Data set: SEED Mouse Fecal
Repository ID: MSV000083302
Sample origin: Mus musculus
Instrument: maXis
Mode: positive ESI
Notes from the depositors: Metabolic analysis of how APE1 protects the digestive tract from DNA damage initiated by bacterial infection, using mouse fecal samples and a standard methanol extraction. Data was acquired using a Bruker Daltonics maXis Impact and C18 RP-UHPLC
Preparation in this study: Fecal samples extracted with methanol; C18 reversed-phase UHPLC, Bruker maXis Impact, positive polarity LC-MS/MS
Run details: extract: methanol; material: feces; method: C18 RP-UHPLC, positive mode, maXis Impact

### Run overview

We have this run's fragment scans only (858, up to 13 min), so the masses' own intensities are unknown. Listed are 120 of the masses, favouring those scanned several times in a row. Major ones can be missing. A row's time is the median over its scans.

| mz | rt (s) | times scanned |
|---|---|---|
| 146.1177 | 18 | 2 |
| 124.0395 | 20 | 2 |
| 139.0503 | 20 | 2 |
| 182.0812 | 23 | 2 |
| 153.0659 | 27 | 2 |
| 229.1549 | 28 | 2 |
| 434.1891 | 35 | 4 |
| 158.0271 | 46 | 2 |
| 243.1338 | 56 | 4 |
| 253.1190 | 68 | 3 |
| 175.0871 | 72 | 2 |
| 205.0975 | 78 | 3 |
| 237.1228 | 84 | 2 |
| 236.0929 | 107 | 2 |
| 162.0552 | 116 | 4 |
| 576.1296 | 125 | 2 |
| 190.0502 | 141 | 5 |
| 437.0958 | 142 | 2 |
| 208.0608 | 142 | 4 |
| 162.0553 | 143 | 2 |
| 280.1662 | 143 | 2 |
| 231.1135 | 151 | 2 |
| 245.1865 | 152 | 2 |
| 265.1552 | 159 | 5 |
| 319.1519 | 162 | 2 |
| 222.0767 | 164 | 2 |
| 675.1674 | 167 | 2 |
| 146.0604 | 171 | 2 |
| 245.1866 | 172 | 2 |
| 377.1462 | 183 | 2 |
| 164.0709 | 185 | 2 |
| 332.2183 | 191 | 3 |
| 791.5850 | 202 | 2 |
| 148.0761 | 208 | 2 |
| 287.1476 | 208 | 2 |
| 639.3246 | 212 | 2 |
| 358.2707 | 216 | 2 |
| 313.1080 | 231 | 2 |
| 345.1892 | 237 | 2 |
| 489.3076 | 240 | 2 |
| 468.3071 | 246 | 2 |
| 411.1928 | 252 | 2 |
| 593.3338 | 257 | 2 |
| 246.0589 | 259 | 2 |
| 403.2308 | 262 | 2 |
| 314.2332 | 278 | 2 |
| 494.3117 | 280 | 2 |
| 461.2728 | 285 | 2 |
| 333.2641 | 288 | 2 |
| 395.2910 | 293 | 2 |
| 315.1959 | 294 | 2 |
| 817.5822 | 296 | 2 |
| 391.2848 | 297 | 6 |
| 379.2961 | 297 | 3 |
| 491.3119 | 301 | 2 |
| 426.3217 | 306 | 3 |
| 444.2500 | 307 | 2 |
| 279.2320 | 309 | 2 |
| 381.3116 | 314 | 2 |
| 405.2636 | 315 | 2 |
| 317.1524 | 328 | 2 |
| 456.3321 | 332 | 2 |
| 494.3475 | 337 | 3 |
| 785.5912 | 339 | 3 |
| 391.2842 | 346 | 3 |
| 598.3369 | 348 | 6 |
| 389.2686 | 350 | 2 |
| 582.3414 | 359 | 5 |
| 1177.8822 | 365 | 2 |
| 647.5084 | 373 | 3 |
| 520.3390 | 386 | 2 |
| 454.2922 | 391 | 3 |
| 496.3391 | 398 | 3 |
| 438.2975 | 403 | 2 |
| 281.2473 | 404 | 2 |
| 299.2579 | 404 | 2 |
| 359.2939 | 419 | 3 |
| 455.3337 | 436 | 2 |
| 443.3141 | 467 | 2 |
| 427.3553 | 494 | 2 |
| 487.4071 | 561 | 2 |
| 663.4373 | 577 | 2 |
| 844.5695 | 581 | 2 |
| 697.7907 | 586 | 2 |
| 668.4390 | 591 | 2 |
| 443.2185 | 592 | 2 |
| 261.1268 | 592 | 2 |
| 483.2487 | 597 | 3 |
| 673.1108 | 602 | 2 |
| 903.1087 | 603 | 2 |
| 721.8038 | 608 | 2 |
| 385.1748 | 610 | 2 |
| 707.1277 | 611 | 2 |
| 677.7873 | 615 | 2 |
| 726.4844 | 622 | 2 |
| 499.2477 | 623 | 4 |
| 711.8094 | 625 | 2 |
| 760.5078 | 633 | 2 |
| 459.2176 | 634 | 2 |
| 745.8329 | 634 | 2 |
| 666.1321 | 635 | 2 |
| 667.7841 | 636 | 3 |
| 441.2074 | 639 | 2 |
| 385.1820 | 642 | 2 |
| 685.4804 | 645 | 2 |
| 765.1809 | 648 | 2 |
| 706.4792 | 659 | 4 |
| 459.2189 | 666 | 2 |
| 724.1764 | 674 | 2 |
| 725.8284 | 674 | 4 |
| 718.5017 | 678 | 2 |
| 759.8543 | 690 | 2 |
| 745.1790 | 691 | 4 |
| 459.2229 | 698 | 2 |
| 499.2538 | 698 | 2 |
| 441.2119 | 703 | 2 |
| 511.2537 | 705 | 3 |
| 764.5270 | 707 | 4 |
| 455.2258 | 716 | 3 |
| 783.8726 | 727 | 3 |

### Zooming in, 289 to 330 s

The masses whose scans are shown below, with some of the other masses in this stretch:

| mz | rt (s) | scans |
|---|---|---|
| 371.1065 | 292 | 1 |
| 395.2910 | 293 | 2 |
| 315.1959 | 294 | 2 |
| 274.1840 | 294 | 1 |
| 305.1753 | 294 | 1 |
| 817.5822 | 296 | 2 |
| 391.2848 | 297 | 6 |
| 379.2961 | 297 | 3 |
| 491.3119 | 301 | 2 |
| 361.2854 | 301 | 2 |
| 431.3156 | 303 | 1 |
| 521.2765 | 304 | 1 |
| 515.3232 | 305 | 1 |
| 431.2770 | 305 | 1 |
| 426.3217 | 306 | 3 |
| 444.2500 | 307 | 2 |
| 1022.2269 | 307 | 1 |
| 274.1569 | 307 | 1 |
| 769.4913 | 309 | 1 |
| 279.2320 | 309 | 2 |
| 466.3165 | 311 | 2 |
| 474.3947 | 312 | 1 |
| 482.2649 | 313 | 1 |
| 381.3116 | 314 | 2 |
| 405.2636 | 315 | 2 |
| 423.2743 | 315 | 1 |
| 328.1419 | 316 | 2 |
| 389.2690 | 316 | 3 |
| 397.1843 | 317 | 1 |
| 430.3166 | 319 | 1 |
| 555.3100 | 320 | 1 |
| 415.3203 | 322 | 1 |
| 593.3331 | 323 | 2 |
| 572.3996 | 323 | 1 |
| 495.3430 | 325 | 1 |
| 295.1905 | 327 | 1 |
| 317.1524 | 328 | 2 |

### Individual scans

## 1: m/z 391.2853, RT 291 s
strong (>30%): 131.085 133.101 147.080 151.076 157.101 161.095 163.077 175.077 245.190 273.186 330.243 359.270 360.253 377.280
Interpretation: Ion formula probably C24H39O4+. Likely class: Steroids and steroid derivatives.
Ranked candidates: Apocholic acid, CC(CCC(=O)O)C1CCC2=C3CCC4CC(O)CCC4(C)C3CC(O)C21C as [M+H]+, p=12% | cholic acid, CC(CCC(=O)O)C1CCC2C3C(O)CC4CC(O)CCC4(C)C3CC(O)C12C as [M+H-H2O]+, p=5% | something else, p=83%
Assigned peaks: 273.186: C18H25O2+ | 245.190: C17H25O+ | 163.077: C10H11O2+ | 157.101: C12H13+ | 151.076: C9H11O2+ | 147.080: C10H11O+ | 133.101: C10H13+ | 131.085: C10H11+

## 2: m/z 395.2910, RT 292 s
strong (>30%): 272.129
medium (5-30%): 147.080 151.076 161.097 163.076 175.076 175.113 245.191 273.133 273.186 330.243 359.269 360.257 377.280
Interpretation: Ion C22H39N2O4+, likely [M+H]+ of C22H38N2O4; structure open. A better scan would help confirm this.
Assigned peaks: 377.280: C22H37N2O3+ (loss of H2O) | 359.269: C22H35N2O2+ (loss of 2 H2O) | 330.243: C21H32NO2+ | 245.191: C17H25O+ | 175.113: C12H15O+ | 175.076: C11H11O2+ | 163.076: C10H11O2+ | 161.097: C11H13O+ | 151.076: C9H11O2+ | 147.080: C10H11O+

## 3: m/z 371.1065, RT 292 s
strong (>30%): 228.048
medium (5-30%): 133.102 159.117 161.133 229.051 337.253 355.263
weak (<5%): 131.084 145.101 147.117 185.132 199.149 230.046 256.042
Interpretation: Ion formula probably C19H19N2O4S+.
Assigned peaks: 256.042: C14H10NO2S+ | 228.048: C13H10NOS+ | 159.117: C12H15+ | 147.117: C11H15+ | 133.102: C10H13+

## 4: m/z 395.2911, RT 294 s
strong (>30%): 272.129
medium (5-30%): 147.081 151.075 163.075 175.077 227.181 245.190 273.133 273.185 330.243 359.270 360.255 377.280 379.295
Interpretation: Ion formula probably C22H39N2O4+. A better scan would help confirm this.

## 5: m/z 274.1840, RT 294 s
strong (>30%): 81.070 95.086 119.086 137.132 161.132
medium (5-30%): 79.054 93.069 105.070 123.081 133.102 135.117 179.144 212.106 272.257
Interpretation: Ion formula probably C14H28NO2S+.
Assigned peaks: 179.144: C12H19O+ | 161.132: C12H17+ | 137.132: C10H17+ | 135.117: C10H15+ | 133.102: C10H13+ | 123.081: C8H11O+ | 119.086: C9H11+ | 105.070: C8H9+ | 95.086: C7H11+ | 93.069: C7H9+ | 81.070: C6H9+ | 79.054: C6H7+

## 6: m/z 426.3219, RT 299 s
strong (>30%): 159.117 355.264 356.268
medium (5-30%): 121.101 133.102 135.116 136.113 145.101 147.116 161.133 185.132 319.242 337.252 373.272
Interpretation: [M+NH4]+ of C24H40O5, probably Muricholic acid, CC(CCC(=O)O)C1CCC2C3C(O)C(O)C4CC(O)CCC4(C)C3CCC12C. Likely class: Steroids and steroid derivatives.
Ranked candidates for C24H40O5 [M+NH4]+: Muricholic acid, CC(CCC(=O)O)C1CCC2C3C(O)C(O)C4CC(O)CCC4(C)C3CCC12C, p=71% | CC(CCC(=O)O)C1CCC2C3C(O)CC4CC(O)CCC4(C)C3C(O)CC12C, p=5% | something else, p=24%
Assigned peaks: 373.272: C24H37O3+ (loss of 2 H2O + NH3) | 355.264: C24H35O2+ | 337.252: C24H33O+ | 185.132: C14H17+ | 161.133: C12H17+ | 159.117: C12H15+ | 147.116: C11H15+ | 145.101: C11H13+ | 135.116: C10H15+ | 133.102: C10H13+ | 121.101: C9H13+

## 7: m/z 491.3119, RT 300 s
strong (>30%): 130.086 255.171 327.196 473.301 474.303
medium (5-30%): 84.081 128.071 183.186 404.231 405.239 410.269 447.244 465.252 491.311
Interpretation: Ion formula probably C27H43N2O6+. A better scan would help confirm this.
Assigned peaks: 491.311: C27H43N2O6+ (precursor) | 473.301: C27H41N2O5+ (loss of H2O) | 410.269: C26H36NO3+ | 405.239: C22H33N2O5+ (loss of C5H10O) | 404.231: C22H32N2O5+• | 327.196: C21H27O3+ | 255.171: C13H23N2O3+ | 183.186: C11H23N2+ | 130.086: C6H12NO2+ | 128.071: C6H10NO2+ | 84.081: C5H10N+

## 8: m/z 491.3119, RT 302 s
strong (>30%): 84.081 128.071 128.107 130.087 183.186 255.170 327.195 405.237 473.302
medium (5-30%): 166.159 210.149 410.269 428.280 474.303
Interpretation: Ion formula probably C27H43N2O6+. A better scan would help confirm this.
Assigned peaks: 473.302: C27H41N2O5+ (loss of H2O) | 428.280: C26H38NO4+ (loss of CH5NO2) | 410.269: C26H36NO3+ | 405.237: C22H33N2O5+ (loss of C5H10O) | 327.195: C21H27O3+ | 255.170: C13H23N2O3+ | 210.149: C12H20NO2+ | 183.186: C11H23N2+ | 166.159: C11H20N+ | 130.087: C6H12NO2+ | 128.107: C7H14NO+ | 128.071: C6H10NO2+ | 84.081: C5H10N+

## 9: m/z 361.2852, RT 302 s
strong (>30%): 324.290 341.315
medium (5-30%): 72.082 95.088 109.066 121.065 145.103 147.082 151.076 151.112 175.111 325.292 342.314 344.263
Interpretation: The ion is C22H37N2O2+. A better scan would help confirm this. Some main peaks are unassigned, so the spectrum may be mixed.

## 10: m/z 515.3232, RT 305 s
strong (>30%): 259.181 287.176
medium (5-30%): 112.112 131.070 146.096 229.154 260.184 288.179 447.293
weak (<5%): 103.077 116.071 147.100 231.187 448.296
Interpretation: Ion C28H43N4O5+, likely [M+H]+ of C28H42N4O5; structure open. Likely class: Carboxylic acids and derivatives. A better scan would help confirm this.
Assigned peaks: 287.176: C17H23N2O2+ | 259.181: C16H23N2O+ | 229.154: C11H21N2O3+ | 146.096: C10H12N+ | 131.070: C6H11O3+ | 116.071: C5H10NO2+ | 112.112: C7H14N+

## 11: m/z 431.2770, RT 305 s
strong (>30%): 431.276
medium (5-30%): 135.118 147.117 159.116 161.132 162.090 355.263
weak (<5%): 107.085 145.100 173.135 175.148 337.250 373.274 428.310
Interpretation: Appears at about the same time as scan 6, and together they fit one molecule, C24H40O5, as [M+NH4]+ there and [M+Na]+ here. The ion is then C24H40NaO5+.
Assigned peaks: 431.276: C24H40NaO5+ (precursor) | 337.250: C22H34NaO+ (loss of C2H6O4) | 175.148: C13H19+ | 161.132: C12H17+ | 159.116: C12H15+ | 147.117: C11H15+ | 107.085: C8H11+

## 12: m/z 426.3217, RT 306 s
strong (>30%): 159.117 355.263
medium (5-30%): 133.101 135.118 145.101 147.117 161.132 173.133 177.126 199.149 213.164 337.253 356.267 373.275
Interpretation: [M+NH4]+ of C24H40O5, probably Muricholic acid, CC(CCC(=O)O)C1CCC2C3C(O)C(O)C4CC(O)CCC4(C)C3CCC12C. Likely class: Steroids and steroid derivatives.
Ranked candidates for C24H40O5 [M+NH4]+: Muricholic acid, CC(CCC(=O)O)C1CCC2C3C(O)C(O)C4CC(O)CCC4(C)C3CCC12C, p=72% | CC(CCC(=O)O)C1CCC2C3C(O)CC4CC(O)CCC4(C)C3C(O)CC12C, p=5% | something else, p=23%
Assigned peaks: 373.275: C24H37O3+ (loss of 2 H2O + NH3) | 355.263: C24H35O2+ | 337.253: C24H33O+ | 213.164: C16H21+ | 199.149: C15H19+ | 173.133: C13H17+ | 161.132: C12H17+ | 159.117: C12H15+ | 147.117: C11H15+ | 145.101: C11H13+ | 135.118: C10H15+ | 133.101: C10H13+

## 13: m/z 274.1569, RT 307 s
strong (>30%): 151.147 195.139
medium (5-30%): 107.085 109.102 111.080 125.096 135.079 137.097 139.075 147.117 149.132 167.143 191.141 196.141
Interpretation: Ion formula probably C15H20N3O2+. This spectrum alone may not be enough to confirm it.
Assigned peaks: 191.141: C11H17N3+• | 149.132: C11H17+ | 147.117: C11H15+ | 139.075: C8H11O2+ | 137.097: C9H13O+ | 135.079: C7H9N3+• | 125.096: C8H13O+ | 111.080: C7H11O+ | 109.102: C8H13+ | 107.085: C8H11+

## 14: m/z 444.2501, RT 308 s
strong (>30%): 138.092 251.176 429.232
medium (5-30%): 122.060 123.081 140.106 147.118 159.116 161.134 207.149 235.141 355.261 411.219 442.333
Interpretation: Fragments with one fitting formula: 161.134 C12H17+, 147.118 C11H15+, 123.081 C8H11O+. Formula: undetermined. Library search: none.

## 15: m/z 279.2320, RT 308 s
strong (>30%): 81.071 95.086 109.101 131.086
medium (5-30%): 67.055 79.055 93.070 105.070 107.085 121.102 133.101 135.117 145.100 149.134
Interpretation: Probably FA 18:3, C18H30O2, as [M+H]+.
Assigned peaks: 135.117: C10H15+ | 133.101: C10H13+ | 131.086: C10H11+ | 121.102: C9H13+ | 109.101: C8H13+ | 107.085: C8H11+ | 105.070: C8H9+ | 95.086: C7H11+ | 93.070: C7H9+ | 81.071: C6H9+ | 79.055: C6H7+ | 67.055: C5H7+

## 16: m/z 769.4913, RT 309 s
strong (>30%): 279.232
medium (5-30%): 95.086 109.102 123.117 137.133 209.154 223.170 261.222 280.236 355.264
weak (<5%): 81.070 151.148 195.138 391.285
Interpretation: Fragments with one fitting formula: 137.133 C10H17+, 123.117 C9H15+, 109.102 C8H13+, 95.086 C7H11+. Formula: undetermined. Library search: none.

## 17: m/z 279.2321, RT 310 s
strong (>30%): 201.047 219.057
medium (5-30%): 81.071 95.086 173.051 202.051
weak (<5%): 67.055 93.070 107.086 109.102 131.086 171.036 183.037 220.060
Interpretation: The ion is C18H31O2+. A better scan would help confirm this. Some main peaks are unassigned, so the spectrum may be mixed.

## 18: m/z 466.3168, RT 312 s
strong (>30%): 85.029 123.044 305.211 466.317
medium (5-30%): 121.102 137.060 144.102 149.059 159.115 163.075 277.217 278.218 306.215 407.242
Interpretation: Ion C26H44NO6+, likely [M+H]+ of C26H43NO6; structure open.
Ranked candidates for C26H43NO6 [M+H]+: C[N+](C)(C)CC(CC(=O)[O-])OC(=O)CCCCCCCCCCCCc1cc(O)cc(O)c1 (in silico), p=18% | something else, p=82%
Assigned peaks: 466.317: C26H44NO6+ (precursor) | 407.242: C23H35O6+ (loss of C3H9N) | 305.211: C19H29O3+ | 277.217: C18H29O2+ | 163.075: C10H11O2+ | 149.059: C9H9O2+ | 144.102: C7H14NO2+ | 137.060: C8H9O2+ | 121.102: C9H13+ | 85.029: C4H5O2+

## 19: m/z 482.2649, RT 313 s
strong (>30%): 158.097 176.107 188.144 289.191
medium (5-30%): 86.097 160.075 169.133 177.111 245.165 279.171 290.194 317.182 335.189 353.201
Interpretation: Fragments with one fitting formula: 158.097 C11H12N+, 86.097 C5H12N+. Formula: undetermined. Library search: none.

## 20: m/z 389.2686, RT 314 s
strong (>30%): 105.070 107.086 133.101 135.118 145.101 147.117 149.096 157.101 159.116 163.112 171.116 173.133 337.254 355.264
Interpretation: The ion is C24H37O4+. Likely class: Steroids and steroid derivatives.
Assigned peaks: 173.133: C13H17+ | 171.116: C13H15+ | 163.112: C11H15O+ | 159.116: C12H15+ | 157.101: C12H13+ | 149.096: C10H13O+ | 147.117: C11H15+ | 145.101: C11H13+ | 135.118: C10H15+ | 133.101: C10H13+ | 107.086: C8H11+ | 105.070: C8H9+

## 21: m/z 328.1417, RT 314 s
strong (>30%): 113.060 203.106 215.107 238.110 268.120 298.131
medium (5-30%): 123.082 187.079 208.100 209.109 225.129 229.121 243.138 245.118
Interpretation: Likely calcium adduct ion: CaC14H26NO5+.

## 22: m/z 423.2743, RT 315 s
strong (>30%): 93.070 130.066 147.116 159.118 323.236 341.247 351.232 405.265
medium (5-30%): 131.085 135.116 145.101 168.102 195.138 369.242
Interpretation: Ion formula probably C24H39O6+. A better scan would help confirm this.
Assigned peaks: 405.265: C24H37O5+ (loss of H2O) | 369.242: C24H33O3+ (loss of 3 H2O) | 351.232: C24H31O2+ | 341.247: C23H33O2+ | 323.236: C23H31O+ | 195.138: C12H19O2+ | 159.118: C12H15+ | 147.116: C11H15+ | 145.101: C11H13+ | 135.116: C10H15+ | 131.085: C10H11+ | 93.070: C7H9+

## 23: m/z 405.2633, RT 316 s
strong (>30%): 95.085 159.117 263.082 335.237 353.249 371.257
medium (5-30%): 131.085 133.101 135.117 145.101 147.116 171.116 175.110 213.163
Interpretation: Ion formula probably C24H37O5+. A better scan would help confirm this.

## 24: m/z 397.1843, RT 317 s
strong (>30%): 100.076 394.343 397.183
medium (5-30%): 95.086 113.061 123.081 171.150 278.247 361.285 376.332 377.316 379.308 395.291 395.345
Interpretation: Fragments with one fitting formula: 123.081 C8H11O+, 95.086 C7H11+. Formula: undetermined. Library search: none.

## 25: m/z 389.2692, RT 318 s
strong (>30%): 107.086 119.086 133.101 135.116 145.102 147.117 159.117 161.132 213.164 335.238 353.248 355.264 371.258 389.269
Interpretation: The ion is C24H37O4+. Likely class: Steroids and steroid derivatives.
Assigned peaks: 389.269: C24H37O4+ (precursor) | 371.258: C24H35O3+ (loss of H2O) | 353.248: C24H33O2+ (loss of 2 H2O) | 335.238: C24H31O+ (loss of 3 H2O) | 213.164: C16H21+ | 161.132: C12H17+ | 159.117: C12H15+ | 147.117: C11H15+ | 145.102: C11H13+ | 135.116: C10H15+ | 133.101: C10H13+ | 119.086: C9H11+ | 107.086: C8H11+

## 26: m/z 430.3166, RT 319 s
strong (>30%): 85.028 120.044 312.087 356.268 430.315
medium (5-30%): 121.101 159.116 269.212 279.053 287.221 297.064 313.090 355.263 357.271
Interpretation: Ion formula probably C23H44NO6+. A better scan would help confirm this.

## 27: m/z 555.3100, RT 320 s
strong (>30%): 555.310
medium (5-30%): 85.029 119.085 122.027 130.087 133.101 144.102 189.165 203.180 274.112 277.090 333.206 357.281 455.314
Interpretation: Fragments with one fitting formula: 133.101 C10H13+, 119.085 C9H11+, 85.029 C4H5O2+. Ranked ion formulas (unconfirmed): C28H47N2O7S+, score 0.10. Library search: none.

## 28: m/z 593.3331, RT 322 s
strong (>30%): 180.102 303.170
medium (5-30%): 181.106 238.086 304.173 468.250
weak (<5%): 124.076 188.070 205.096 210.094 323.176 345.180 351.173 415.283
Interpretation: Tentatively Urobilinogen, CCC1=C(C)C(Cc2[nH]c(Cc3[nH]c(CC4NC(=O)C(C)=C4CC)c(C)c3CCC(=O)O)c(CCC(=O)O)c2C)NC1=O (C33H44N4O6, [M+H]+). Likely class: Tetrapyrroles and derivatives.
Ranked candidates for C33H44N4O6 [M+H]+: Urobilinogen, CCC1=C(C)C(Cc2[nH]c(Cc3[nH]c(CC4NC(=O)C(C)=C4CC)c(C)c3CCC(=O)O)c(CCC(=O)O)c2C)NC1=O, p=63% | CCC1=C(C)C(Cc2[nH]c(Cc3[nH]c(CC4NC(=O)C(CC)=C4C)c(C)c3CCC(=O)O)c(CCC(=O)O)c2C)NC1=O, p=6% | something else, p=31%
Assigned peaks: 468.250: C26H34N3O5+ | 303.170: C17H23N2O3+ | 238.086: C15H12NO2+ | 180.102: C10H14NO2+

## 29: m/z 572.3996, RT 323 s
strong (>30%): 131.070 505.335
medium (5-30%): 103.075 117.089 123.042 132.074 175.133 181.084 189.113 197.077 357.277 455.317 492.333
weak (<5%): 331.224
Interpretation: Ion C27H58NO11+, likely [M+NH4]+ of C27H54O11; structure open.
Ranked candidates for C27H54O11 [M+NH4]+: CC(O)COC(C)COC(C)COC(C)COC(C)COC(C)COC(C)COC(C)COC(C)C(=O)O (in silico), p=16% | CC(O)COC(C)COC(C)COC(C)C(=O)OC(C)COC(C)COC(C)COC(C)COC(C)CO, p=15% | CC(O)COC(C)COC(C)COC(C)COC(C)COC(C)COC(C)COC(C)COCCC(=O)O, p=4% | something else, p=65%
Assigned peaks: 505.335: C26H49O9+ | 189.113: C9H17O4+ | 175.133: C9H19O3+ | 131.070: C6H11O3+ | 103.075: C5H11O2+

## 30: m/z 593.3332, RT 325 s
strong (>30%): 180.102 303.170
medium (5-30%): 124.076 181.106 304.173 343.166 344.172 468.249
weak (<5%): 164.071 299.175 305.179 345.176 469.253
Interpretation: Elutes with scan 29, and together they fit one molecule, C27H54O11, as [M+NH4]+ there and [M+K]+ here. From this scan alone: Tentatively Urobilinogen, CCC1=C(C)C(Cc2[nH]c(Cc3[nH]c(CC4NC(=O)C(C)=C4CC)c(C)c3CCC(=O)O)c(CCC(=O)O)c2C)NC1=O (C33H44N4O6, [M+H]+). Likely class: Tetrapyrroles and derivatives.
Ranked candidates for C33H44N4O6 [M+H]+: Urobilinogen, CCC1=C(C)C(Cc2[nH]c(Cc3[nH]c(CC4NC(=O)C(C)=C4CC)c(C)c3CCC(=O)O)c(CCC(=O)O)c2C)NC1=O, p=65% | CCC1=C(C)C(Cc2[nH]c(Cc3[nH]c(CC4NC(=O)C(CC)=C4C)c(C)c3CCC(=O)O)c(CCC(=O)O)c2C)NC1=O, p=6% | something else, p=29%
Assigned peaks: 468.249: C26H34N3O5+ | 343.166: C19H23N2O4+ | 303.170: C17H23N2O3+ | 180.102: C10H14NO2+ | 124.076: C7H10NO+

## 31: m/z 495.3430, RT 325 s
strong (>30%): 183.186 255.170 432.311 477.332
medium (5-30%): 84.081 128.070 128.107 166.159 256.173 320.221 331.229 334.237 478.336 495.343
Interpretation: Ion formula probably C27H47N2O6+.
Assigned peaks: 477.332: C27H45N2O5+ (loss of H2O) | 432.311: C26H42NO4+ (loss of CH5NO2) | 334.237: C20H32NO3+ | 331.229: C21H31O3+ | 320.221: C19H30NO3+ | 255.170: C13H23N2O3+ | 183.186: C11H23N2+ | 166.159: C11H20N+ | 128.107: C7H14NO+ | 128.070: C6H10NO2+ | 84.081: C5H10N+

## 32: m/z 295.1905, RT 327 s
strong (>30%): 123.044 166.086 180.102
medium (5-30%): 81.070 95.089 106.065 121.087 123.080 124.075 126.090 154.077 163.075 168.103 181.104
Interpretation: Fragments with one fitting formula: 106.065 C7H8N+, 81.070 C6H9+. Formula: undetermined. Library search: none.

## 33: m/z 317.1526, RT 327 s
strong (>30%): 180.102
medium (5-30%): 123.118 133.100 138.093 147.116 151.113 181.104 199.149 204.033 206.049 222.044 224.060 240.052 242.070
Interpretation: Fragments with one fitting formula: 147.116 C11H15+, 123.118 C9H15+. Formula: undetermined. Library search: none.

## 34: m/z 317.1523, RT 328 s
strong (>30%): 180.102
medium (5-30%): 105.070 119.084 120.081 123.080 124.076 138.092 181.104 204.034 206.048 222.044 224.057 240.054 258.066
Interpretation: Fragments with one fitting formula: 138.092 C8H12NO+, 120.081 C8H10N+, 105.070 C8H9+. Formula: undetermined. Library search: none.

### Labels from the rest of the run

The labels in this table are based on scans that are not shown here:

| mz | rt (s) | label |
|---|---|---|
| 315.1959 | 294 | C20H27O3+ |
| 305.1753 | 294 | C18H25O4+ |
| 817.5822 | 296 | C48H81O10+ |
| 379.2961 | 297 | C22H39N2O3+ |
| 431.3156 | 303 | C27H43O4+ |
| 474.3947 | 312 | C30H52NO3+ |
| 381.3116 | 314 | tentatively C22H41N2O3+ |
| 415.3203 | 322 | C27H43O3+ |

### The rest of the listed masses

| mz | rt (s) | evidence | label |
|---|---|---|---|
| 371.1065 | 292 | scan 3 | tentatively C19H19N2O4S+ |
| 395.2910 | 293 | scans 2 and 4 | probably C22H38N2O4 [M+H]+ |
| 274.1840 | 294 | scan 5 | tentatively C14H28NO2S+ |
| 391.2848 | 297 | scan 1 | tentatively C24H39O4+ |
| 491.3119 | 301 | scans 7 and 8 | tentatively C27H43N2O6+ |
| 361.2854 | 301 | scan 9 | probably C22H37N2O2+ (the spectrum may be mixed) |
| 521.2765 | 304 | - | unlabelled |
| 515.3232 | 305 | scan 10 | probably C28H42N4O5 [M+H]+ |
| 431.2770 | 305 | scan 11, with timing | probably [M+Na]+ of the molecule that gives 426.3217 (likely Muricholic acid) |
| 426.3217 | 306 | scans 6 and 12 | likely Muricholic acid, C24H40O5 [M+NH4]+ |
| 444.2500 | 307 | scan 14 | unlabelled |
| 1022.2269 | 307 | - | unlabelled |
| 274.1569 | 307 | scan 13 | tentatively C15H20N3O2+ |
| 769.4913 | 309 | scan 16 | unlabelled |
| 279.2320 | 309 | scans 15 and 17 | likely FA 18:3, C18H30O2 [M+H]+ |
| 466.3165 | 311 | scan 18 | probably C26H43NO6 [M+H]+ |
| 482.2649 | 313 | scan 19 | unlabelled |
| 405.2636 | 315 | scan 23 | tentatively C24H37O5+ |
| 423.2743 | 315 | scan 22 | tentatively C24H39O6+ |
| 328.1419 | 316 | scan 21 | probably a calcium adduct ion |
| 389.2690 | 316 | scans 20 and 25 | C24H37O4+ |
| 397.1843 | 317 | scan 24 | unlabelled |
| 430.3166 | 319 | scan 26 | tentatively C23H44NO6+ |
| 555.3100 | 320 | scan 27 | unlabelled |
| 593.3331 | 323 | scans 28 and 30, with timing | tentatively Urobilinogen, C33H44N4O6 [M+H]+, though it may just be [M+K]+ of the molecule that gives 572.3996 (C27H54O11) |
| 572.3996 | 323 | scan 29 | probably C27H54O11 [M+NH4]+ |
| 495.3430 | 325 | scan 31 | tentatively C27H47N2O6+ |
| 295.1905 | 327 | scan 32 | unlabelled |
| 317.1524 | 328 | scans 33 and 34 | unlabelled |

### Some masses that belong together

- At 306 s, 2 masses probably come from one molecule, likely Muricholic acid (C24H40O5): 426.3217 [M+NH4]+ and 431.2770 [M+Na]+.